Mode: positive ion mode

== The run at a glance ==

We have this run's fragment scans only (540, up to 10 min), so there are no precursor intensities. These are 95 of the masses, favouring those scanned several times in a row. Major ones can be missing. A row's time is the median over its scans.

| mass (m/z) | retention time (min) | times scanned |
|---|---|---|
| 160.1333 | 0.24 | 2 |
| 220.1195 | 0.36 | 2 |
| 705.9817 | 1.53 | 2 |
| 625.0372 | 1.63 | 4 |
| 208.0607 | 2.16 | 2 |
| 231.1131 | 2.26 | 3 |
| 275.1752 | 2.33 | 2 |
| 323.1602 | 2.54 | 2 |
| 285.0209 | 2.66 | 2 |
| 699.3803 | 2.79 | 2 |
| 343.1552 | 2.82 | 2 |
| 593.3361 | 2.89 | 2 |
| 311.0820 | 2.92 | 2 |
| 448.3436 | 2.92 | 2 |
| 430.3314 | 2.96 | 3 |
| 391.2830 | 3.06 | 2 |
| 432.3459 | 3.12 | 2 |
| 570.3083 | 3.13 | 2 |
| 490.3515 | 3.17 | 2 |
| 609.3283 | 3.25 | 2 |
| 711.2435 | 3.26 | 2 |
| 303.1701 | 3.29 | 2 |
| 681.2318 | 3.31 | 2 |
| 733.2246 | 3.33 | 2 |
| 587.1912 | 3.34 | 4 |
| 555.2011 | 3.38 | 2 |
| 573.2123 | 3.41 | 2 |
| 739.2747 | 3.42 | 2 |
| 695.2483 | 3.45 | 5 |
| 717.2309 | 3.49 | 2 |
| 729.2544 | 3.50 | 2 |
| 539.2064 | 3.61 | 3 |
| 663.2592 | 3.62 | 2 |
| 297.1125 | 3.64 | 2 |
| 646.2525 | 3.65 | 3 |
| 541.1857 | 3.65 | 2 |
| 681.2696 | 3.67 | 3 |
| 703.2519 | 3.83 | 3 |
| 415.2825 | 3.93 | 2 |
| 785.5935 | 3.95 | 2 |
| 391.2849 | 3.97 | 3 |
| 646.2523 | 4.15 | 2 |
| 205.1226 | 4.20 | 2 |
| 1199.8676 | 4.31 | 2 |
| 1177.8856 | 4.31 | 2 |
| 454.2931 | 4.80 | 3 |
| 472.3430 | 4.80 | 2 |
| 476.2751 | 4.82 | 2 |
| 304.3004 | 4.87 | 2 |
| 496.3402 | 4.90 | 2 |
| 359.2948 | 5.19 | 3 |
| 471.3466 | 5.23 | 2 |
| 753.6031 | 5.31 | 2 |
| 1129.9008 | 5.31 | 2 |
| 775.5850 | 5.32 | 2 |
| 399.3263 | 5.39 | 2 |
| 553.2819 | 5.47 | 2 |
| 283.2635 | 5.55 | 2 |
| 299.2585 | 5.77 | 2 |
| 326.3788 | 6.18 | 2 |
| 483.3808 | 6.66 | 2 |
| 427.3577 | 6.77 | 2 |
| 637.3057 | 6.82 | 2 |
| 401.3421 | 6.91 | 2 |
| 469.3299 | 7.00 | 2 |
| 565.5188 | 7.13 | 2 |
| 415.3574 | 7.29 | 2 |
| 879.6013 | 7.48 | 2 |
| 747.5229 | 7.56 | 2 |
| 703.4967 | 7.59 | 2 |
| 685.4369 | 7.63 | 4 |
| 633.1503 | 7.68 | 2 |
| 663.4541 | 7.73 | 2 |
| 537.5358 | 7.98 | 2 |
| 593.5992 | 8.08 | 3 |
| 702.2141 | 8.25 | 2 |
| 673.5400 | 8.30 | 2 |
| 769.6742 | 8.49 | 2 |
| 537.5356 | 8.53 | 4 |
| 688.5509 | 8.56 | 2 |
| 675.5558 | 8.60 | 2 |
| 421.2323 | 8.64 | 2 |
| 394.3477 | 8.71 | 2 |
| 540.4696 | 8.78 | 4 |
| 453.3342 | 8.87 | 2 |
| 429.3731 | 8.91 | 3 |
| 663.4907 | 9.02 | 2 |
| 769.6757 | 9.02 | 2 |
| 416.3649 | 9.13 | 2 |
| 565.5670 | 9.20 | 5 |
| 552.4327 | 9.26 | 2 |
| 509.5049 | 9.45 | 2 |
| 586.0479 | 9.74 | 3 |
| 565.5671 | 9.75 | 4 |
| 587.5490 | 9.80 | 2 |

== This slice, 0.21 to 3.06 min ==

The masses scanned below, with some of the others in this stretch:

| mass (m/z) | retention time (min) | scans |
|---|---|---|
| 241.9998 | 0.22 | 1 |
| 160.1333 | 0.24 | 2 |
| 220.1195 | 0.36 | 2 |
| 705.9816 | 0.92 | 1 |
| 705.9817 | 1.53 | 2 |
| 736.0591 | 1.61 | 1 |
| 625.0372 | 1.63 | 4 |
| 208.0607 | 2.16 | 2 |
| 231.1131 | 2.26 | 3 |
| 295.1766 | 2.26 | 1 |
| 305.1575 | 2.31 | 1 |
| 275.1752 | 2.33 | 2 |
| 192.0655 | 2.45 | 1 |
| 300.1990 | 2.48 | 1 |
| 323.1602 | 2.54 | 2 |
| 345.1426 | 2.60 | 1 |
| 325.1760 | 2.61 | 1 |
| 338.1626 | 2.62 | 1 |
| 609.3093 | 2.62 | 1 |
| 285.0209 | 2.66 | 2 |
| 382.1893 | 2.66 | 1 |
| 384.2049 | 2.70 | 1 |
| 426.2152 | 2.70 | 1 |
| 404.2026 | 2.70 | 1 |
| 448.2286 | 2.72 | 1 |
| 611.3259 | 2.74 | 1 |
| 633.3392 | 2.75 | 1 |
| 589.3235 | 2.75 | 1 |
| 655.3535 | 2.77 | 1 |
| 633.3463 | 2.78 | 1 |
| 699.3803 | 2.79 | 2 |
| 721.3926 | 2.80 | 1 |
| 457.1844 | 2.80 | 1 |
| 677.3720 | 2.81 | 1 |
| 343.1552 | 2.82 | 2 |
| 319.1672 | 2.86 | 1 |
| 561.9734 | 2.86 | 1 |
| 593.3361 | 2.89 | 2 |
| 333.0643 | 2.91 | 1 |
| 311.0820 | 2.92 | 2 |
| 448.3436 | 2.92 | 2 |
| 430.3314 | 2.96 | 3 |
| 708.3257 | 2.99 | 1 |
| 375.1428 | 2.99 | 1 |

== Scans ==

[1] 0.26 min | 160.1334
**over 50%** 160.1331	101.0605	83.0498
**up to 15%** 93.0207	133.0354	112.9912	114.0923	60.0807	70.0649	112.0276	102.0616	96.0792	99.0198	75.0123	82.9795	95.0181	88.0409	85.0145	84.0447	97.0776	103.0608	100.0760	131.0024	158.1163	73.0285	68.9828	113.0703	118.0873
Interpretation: Ion formula C8H18NO2+; adduct and structure open. A better scan would help confirm this.
Ranked candidates for C8H18NO2 [M]+: (2-hydroxy-4-oxopentyl)-trimethylazanium, CC(=O)CC(O)C[N+](C)(C)C 0.11; none of these 0.89
Peaks: 160.1331 C8H18NO2+ precursor; 114.0923 C6H12NO+ (C2H6O lost); 101.0605 C5H9O2+ (C3H9N lost); 100.0760 C5H10NO+ (C3H8O lost); 84.0447 C4H6NO+; 83.0498 C5H7O+; 70.0649 C4H8N+ (C4H10O2 lost); 60.0807 C3H10N+ (C5H8O2 lost)

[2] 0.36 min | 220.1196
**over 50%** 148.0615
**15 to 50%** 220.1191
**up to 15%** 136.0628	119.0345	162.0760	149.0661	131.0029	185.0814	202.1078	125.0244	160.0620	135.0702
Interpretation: Tentatively Zeatin, CC(=CCNc1nc[nH]c2ncnc1-2)CO or a related isomer (C10H13N5O, [M+H]+). A better scan would help confirm this.
Ranked candidates for C10H13N5O [M+H]+: Zeatin, CC(=CCNc1nc[nH]c2ncnc1-2)CO 0.47; CC1(C)OC1CNc1ncnc2nc[nH]c12 (in silico) 0.06; 3-ethyl-1-(7H-purin-6-yl)azetidin-3-ol, CCC1(O)CN(c2ncnc3nc[nH]c23)C1 0.03; none of these 0.44
Peaks: 220.1191 C10H14N5O+ precursor; 185.0814 C10H9N4+ (H2O + NH3 lost); 160.0620 C7H6N5+ (C3H8O lost); 148.0615 C6H6N5+ (C4H8O lost); 136.0628 C5H6N5+ (C5H8O lost); 119.0345 C5H3N4+ (C5H11NO lost)

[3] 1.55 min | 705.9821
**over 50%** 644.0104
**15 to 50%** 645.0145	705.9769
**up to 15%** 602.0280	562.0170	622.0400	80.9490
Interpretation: No confident match or formula.

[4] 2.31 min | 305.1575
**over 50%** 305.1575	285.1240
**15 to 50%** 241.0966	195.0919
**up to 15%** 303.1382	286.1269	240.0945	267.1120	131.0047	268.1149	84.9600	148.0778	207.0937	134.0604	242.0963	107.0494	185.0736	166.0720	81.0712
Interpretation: Ion formula C12H26NaO7+; adduct and structure open. Another ion of the same compound would help confirm this. Much of the strong signal is not assigned to this ion.

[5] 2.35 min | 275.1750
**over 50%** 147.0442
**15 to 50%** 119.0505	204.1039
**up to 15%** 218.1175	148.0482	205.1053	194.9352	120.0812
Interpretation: Candidate ion formulas, none certain: C16H23N2O2+, score 0.13.

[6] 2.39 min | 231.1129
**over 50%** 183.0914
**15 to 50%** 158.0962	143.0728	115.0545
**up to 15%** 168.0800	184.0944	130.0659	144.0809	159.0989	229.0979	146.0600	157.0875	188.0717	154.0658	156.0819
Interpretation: [M+H]+ of C13H14N2O2, probably Tetrahydroharman-3-carboxylic acid, CC1NC(C(=O)O)Cc2c1[nH]c1ccccc21.
Ranked candidates for C13H14N2O2 [M+H]+: Tetrahydroharman-3-carboxylic acid, CC1NC(C(=O)O)Cc2c1[nH]c1ccccc21 0.75; CC1NCC(C(=O)O)c2c1[nH]c1ccccc21 0.07; none of these 0.18
Peaks: 188.0717 C11H10NO2+ (C2H5N lost); 183.0914 C12H11N2+ (CH4O2 lost); 168.0800 C12H10N+ (CH5NO2 lost); 158.0962 C11H12N+ (C2H3NO2 lost); 146.0600 C9H8NO+ (C4H7NO lost); 144.0809 C10H10N+ (C3H5NO2 lost); 143.0728 C10H9N+•; 130.0659 C9H8N+ indolylmethyl (quinolinium); 115.0545 C9H7+ (C4H8N2O2 lost)

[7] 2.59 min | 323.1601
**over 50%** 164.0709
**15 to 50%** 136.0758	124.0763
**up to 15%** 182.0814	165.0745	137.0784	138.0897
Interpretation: Ion formula probably C16H23N2O5+.
Peaks: 182.0814 C9H12NO3+ (C7H11NO2 lost); 164.0709 C9H10NO2+ (C7H13NO3 lost); 136.0758 C8H10NO+ (C8H13NO4 lost); 124.0763 C7H10NO+ (C9H13NO4 lost)

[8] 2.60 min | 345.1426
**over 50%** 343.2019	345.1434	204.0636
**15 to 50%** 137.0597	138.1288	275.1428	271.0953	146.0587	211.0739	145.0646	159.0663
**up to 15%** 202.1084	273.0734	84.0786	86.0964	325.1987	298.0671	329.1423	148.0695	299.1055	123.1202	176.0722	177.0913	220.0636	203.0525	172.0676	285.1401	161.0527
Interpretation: Ion formula probably C16H22N2NaO5+. A better scan would help confirm this.
Peaks: 345.1434 C16H22N2NaO5+ precursor; 273.0734 C13H14NaO5+ (C3H8N2 lost); 271.0953 C14H16NaO4+ (C2H6N2O lost); 211.0739 C12H12NaO2+ (C4H10N2O3 lost); 204.0636 C9H11NNaO3+ (C7H11NO2 lost); 202.1084 C9H16NO4+ (C7H6NNaO lost); 177.0913 C11H13O2+ (C5H9N2NaO3 lost); 161.0527 C3H10N2NaO4+ (C13H12O lost); 159.0663 C7H11O4+ (C9H11N2NaO lost); 146.0587 C7H9NNaO+ (C9H13NO4 lost); 145.0646 C10H9O+; 138.1288 C9H16N+; 137.0597 C8H9O2+; 86.0964 C5H12N+

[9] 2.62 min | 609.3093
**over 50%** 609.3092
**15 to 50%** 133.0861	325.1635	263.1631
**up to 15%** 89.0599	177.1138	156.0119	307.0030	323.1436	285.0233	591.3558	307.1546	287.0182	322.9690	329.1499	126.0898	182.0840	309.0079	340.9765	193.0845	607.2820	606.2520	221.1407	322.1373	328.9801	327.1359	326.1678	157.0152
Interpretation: Low-mass fragments fit 133.0861 C6H13O3+, 89.0599 C4H9O2+. Commonly read as 133.0861 (polyethylene glycol unit), 89.0599 (polyethylene glycol unit), though other structures fit.

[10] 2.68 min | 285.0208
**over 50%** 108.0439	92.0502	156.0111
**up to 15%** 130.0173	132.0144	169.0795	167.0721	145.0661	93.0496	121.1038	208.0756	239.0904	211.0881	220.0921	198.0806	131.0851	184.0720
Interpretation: [M+H]+ of C10H9ClN4O2S, probably Sulfachloropyridazine, Nc1ccc(S(=O)(=O)Nc2ccc(Cl)nn2)cc1. Class: Benzene and substituted derivatives.
Ranked candidates for C10H9ClN4O2S [M+H]+: Sulfachloropyridazine, Nc1ccc(S(=O)(=O)Nc2ccc(Cl)nn2)cc1 0.86; Sulfaclozine, Nc1ccc(S(=O)(=O)Nc2cncc(Cl)n2)cc1 0.04; none of these 0.10
Peaks: 156.0111 C6H6NO2S+ (piece *S(=O)(=O)c1ccc(N)cc1); 130.0173 C4H5ClN3+ (piece *Nc1ccc(Cl)nn1); 108.0439 C6H6NO+ (C4H4ClN3OS lost); 92.0502 C6H6N+ (piece *c1ccc(N)cc1)

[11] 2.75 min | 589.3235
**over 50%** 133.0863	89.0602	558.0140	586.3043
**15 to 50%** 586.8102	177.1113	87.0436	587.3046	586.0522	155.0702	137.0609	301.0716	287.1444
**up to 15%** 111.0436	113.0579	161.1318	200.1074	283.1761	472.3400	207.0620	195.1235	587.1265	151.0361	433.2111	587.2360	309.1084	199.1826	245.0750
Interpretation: Ion formula probably C29H49O12+.

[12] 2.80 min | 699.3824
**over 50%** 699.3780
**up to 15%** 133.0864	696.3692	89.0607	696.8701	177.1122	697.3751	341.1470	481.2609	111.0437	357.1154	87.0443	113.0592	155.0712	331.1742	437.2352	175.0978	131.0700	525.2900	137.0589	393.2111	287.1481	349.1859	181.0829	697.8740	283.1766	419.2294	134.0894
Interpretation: Low-mass fragments fit 133.0864 C6H13O3+, 87.0443 C4H7O2+. Commonly read as 133.0864 (polyethylene glycol unit), though other structures fit.

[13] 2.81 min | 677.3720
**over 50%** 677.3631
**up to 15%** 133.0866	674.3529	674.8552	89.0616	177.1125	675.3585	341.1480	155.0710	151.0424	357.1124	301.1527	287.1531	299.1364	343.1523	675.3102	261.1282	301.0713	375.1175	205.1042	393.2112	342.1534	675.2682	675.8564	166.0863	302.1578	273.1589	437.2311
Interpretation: Low-mass fragments fit 155.0710 C8H11O3+, 133.0866 C6H13O3+. Commonly read as 133.0866 (polyethylene glycol unit), though other structures fit.

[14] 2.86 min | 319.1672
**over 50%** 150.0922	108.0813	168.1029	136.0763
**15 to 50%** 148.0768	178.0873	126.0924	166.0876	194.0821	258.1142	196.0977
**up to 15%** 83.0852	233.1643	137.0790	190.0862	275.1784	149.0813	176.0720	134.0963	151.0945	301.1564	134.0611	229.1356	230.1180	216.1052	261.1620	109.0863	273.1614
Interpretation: Ion formula probably C17H23N2O4+.
Peaks: 301.1564 C17H21N2O3+ (H2O lost); 233.1643 C14H21N2O+ (C3H2O3 lost); 230.1180 C14H16NO2+ (C3H7NO2 lost); 196.0977 C10H14NO3+ (C7H9NO lost); 194.0821 C10H12NO3+ (C7H11NO lost); 190.0862 C11H12NO2+ (C6H11NO2 lost); 178.0873 C10H12NO2+ (C7H11NO2 lost); 168.1029 C9H14NO2+ (C8H9NO2 lost); 150.0922 C9H12NO+ (C8H11NO3 lost); 148.0768 C9H10NO+ (C8H13NO3 lost); 136.0763 C8H10NO+ (C9H13NO3 lost); 134.0963 C9H12N+ (C8H11NO4 lost); 134.0611 C8H8NO+ (C9H15NO3 lost); 126.0924 C7H12NO+ (C10H11NO3 lost); 108.0813 C7H10N+; 83.0852 C6H11+

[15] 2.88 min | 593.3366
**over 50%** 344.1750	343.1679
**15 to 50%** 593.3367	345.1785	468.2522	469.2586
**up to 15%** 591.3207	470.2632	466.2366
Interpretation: C33H45N4O6+; most likely C33H44N4O6 as [M+H]+. No structure assigned. Class: Tetrapyrroles and derivatives.
Ranked candidates for C33H44N4O6 [M+H]+: CCC1=C(C)C(=O)NC1CC1=NC(=Cc2[nH]c(CC3NC(=O)C(CC)C3C)c(C)c2CCC(=O)O)C(CCC(=O)O)=C1C (in silico) 0.12; CCC=C(C)C(Cc1[nH]c(C=C2N=C(CC3NC(=O)C(C)=C3CC)C(C)=C2CCC(=O)O)c(CCC(=O)O)c1C)NC=O 0.04; none of these 0.84
Peaks: 593.3367 C33H45N4O6+ precursor; 469.2586 C28H37O6+ (C5H8N4 lost); 468.2522 C31H34NO3+; 344.1750 C22H22N3O+; 343.1679 C22H21N3O+•

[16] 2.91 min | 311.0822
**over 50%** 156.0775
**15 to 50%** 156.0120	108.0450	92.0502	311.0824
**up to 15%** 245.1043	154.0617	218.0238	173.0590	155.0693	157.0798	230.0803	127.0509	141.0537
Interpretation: [M+H]+ of C12H14N4O4S, probably Sulfadimethoxine, COc1cc(NS(=O)(=O)c2ccc(N)cc2)nc(OC)n1. Class: Benzene and substituted derivatives.
Ranked candidates for C12H14N4O4S [M+H]+: Sulfadimethoxine, COc1cc(NS(=O)(=O)c2ccc(N)cc2)nc(OC)n1 0.79; sulphamoprine, COc1cc(OC)nc(NS(=O)(=O)c2ccc(N)cc2)n1 0.09; Sulfadoxine, COc1ncnc(NS(=O)(=O)c2ccc(N)cc2)c1OC 0.05; none of these 0.07
Peaks: 311.0824 C12H15N4O4S+ precursor; 245.1043 C12H13N4O2+ (H2O2S lost); 218.0238 C6H8N3O4S+ (piece *S(=O)(=O)Nc1cc(OC)nc(OC)n1); 156.0775 C6H10N3O2+ (piece *Nc1cc(OC)nc(OC)n1); 156.0120 C6H6NO2S+ (piece *S(=O)(=O)c1ccc(N)cc1); 154.0617 C6H8N3O2+ (piece *Nc1cc(OC)nc(OC)n1); 108.0450 C6H6NO+; 92.0502 C6H6N+ (piece *c1ccc(N)cc1)

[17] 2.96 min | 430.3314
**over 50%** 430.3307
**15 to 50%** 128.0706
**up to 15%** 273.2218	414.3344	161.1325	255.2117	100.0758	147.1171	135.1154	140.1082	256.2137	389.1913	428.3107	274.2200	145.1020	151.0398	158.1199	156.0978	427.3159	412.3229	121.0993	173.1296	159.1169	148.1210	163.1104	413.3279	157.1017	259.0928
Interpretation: C27H44NO3+; most likely C27H43NO3 as [M+H]+. No structure assigned.
Peaks: 430.3307 C27H44NO3+ precursor; 412.3229 C27H42NO2+ (H2O lost); 273.2218 C19H29O+ (C8H15NO2 lost); 255.2117 C19H27+ (C8H17NO3 lost); 161.1325 C12H17+; 159.1169 C12H15+; 151.0398 C8H7O3+; 147.1171 C11H15+; 145.1020 C11H13+; 128.0706 C6H10NO2+; 100.0758 C5H10NO+

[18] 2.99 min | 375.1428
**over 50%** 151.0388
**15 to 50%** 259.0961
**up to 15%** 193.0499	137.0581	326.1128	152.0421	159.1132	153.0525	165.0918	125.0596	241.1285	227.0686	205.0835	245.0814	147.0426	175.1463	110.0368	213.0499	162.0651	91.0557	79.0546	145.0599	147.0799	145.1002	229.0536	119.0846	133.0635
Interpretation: Ion formula probably C20H23O7+.
Peaks: 259.0961 C15H15O4+ (C5H8O3 lost); 193.0499 C10H9O4+ (C10H14O3 lost); 165.0918 C10H13O2+; 151.0388 C8H7O3+; 125.0596 C7H9O2+

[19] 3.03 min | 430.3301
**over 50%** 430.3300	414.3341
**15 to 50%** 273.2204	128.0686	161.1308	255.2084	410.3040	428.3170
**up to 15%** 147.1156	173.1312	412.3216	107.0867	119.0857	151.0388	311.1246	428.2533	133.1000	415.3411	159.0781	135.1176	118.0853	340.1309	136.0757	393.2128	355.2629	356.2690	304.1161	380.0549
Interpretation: Ion formula probably C27H44NO3+. A better scan would help confirm this.

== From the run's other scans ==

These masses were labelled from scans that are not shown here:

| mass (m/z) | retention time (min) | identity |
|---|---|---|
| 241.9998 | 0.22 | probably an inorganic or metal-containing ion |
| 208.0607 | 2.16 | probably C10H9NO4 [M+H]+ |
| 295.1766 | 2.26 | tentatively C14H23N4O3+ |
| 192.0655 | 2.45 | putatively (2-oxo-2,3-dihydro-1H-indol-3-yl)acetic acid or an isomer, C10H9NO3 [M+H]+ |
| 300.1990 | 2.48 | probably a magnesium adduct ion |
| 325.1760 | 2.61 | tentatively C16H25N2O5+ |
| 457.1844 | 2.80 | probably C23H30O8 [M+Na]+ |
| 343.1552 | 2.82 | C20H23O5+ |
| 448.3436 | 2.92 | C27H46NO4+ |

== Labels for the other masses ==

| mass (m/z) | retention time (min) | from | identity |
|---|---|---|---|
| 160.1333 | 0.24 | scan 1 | probably C8H18NO2+ |
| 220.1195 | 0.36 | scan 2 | tentatively Zeatin or an isomer, C10H13N5O [M+H]+ |
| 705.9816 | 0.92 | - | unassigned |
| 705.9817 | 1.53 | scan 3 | unassigned |
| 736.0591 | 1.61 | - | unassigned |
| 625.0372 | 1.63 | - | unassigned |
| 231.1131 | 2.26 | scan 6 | likely Tetrahydroharman-3-carboxylic acid, C13H14N2O2 [M+H]+ |
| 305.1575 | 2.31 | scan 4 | probably C12H26NaO7+ (the spectrum may be mixed) |
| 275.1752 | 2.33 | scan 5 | unassigned |
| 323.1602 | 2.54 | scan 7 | tentatively C16H23N2O5+ |
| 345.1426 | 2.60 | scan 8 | tentatively C16H22N2NaO5+ |
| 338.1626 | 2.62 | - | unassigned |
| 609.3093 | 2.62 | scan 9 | unassigned |
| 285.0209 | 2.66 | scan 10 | likely Sulfachloropyridazine, C10H9ClN4O2S [M+H]+, often an added standard |
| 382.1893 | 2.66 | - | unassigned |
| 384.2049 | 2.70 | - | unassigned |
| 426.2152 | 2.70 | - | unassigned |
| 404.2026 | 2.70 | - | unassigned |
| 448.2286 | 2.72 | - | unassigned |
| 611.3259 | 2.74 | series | likely a PEG-type polymer or detergent, in a series with steps of C2H4O |
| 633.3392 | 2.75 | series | likely a PEG-type polymer or detergent, in a series with steps of C2H4O |
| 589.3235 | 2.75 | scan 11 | tentatively C29H49O12+ |
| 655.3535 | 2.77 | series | likely a PEG-type polymer or detergent, in a series with steps of C2H4O |
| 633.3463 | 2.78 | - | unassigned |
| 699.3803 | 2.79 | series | likely a PEG-type polymer or detergent, in a series with steps of C2H4O |
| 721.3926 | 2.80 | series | likely a PEG-type polymer or detergent, in a series with steps of C2H4O |
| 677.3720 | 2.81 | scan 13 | unassigned |
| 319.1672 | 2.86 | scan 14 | tentatively C17H23N2O4+ |
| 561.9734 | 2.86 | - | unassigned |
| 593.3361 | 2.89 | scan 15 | probably C33H44N4O6 [M+H]+ |
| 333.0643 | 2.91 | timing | probably [M+Na]+ of the molecule that gives 311.0820 (likely Sulfadimethoxine), often an added standard |
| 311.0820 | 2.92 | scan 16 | likely Sulfadimethoxine, C12H14N4O4S [M+H]+, often an added standard |
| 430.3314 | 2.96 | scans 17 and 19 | probably C27H43NO3 [M+H]+ |
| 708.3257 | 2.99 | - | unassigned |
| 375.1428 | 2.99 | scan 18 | tentatively C20H23O7+ |

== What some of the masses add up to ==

- At 2.92 min, 2 masses probably come from one molecule, likely Sulfadimethoxine (C12H14N4O4S), often an added standard: 311.0820 [M+H]+ and 333.0643 [M+Na]+.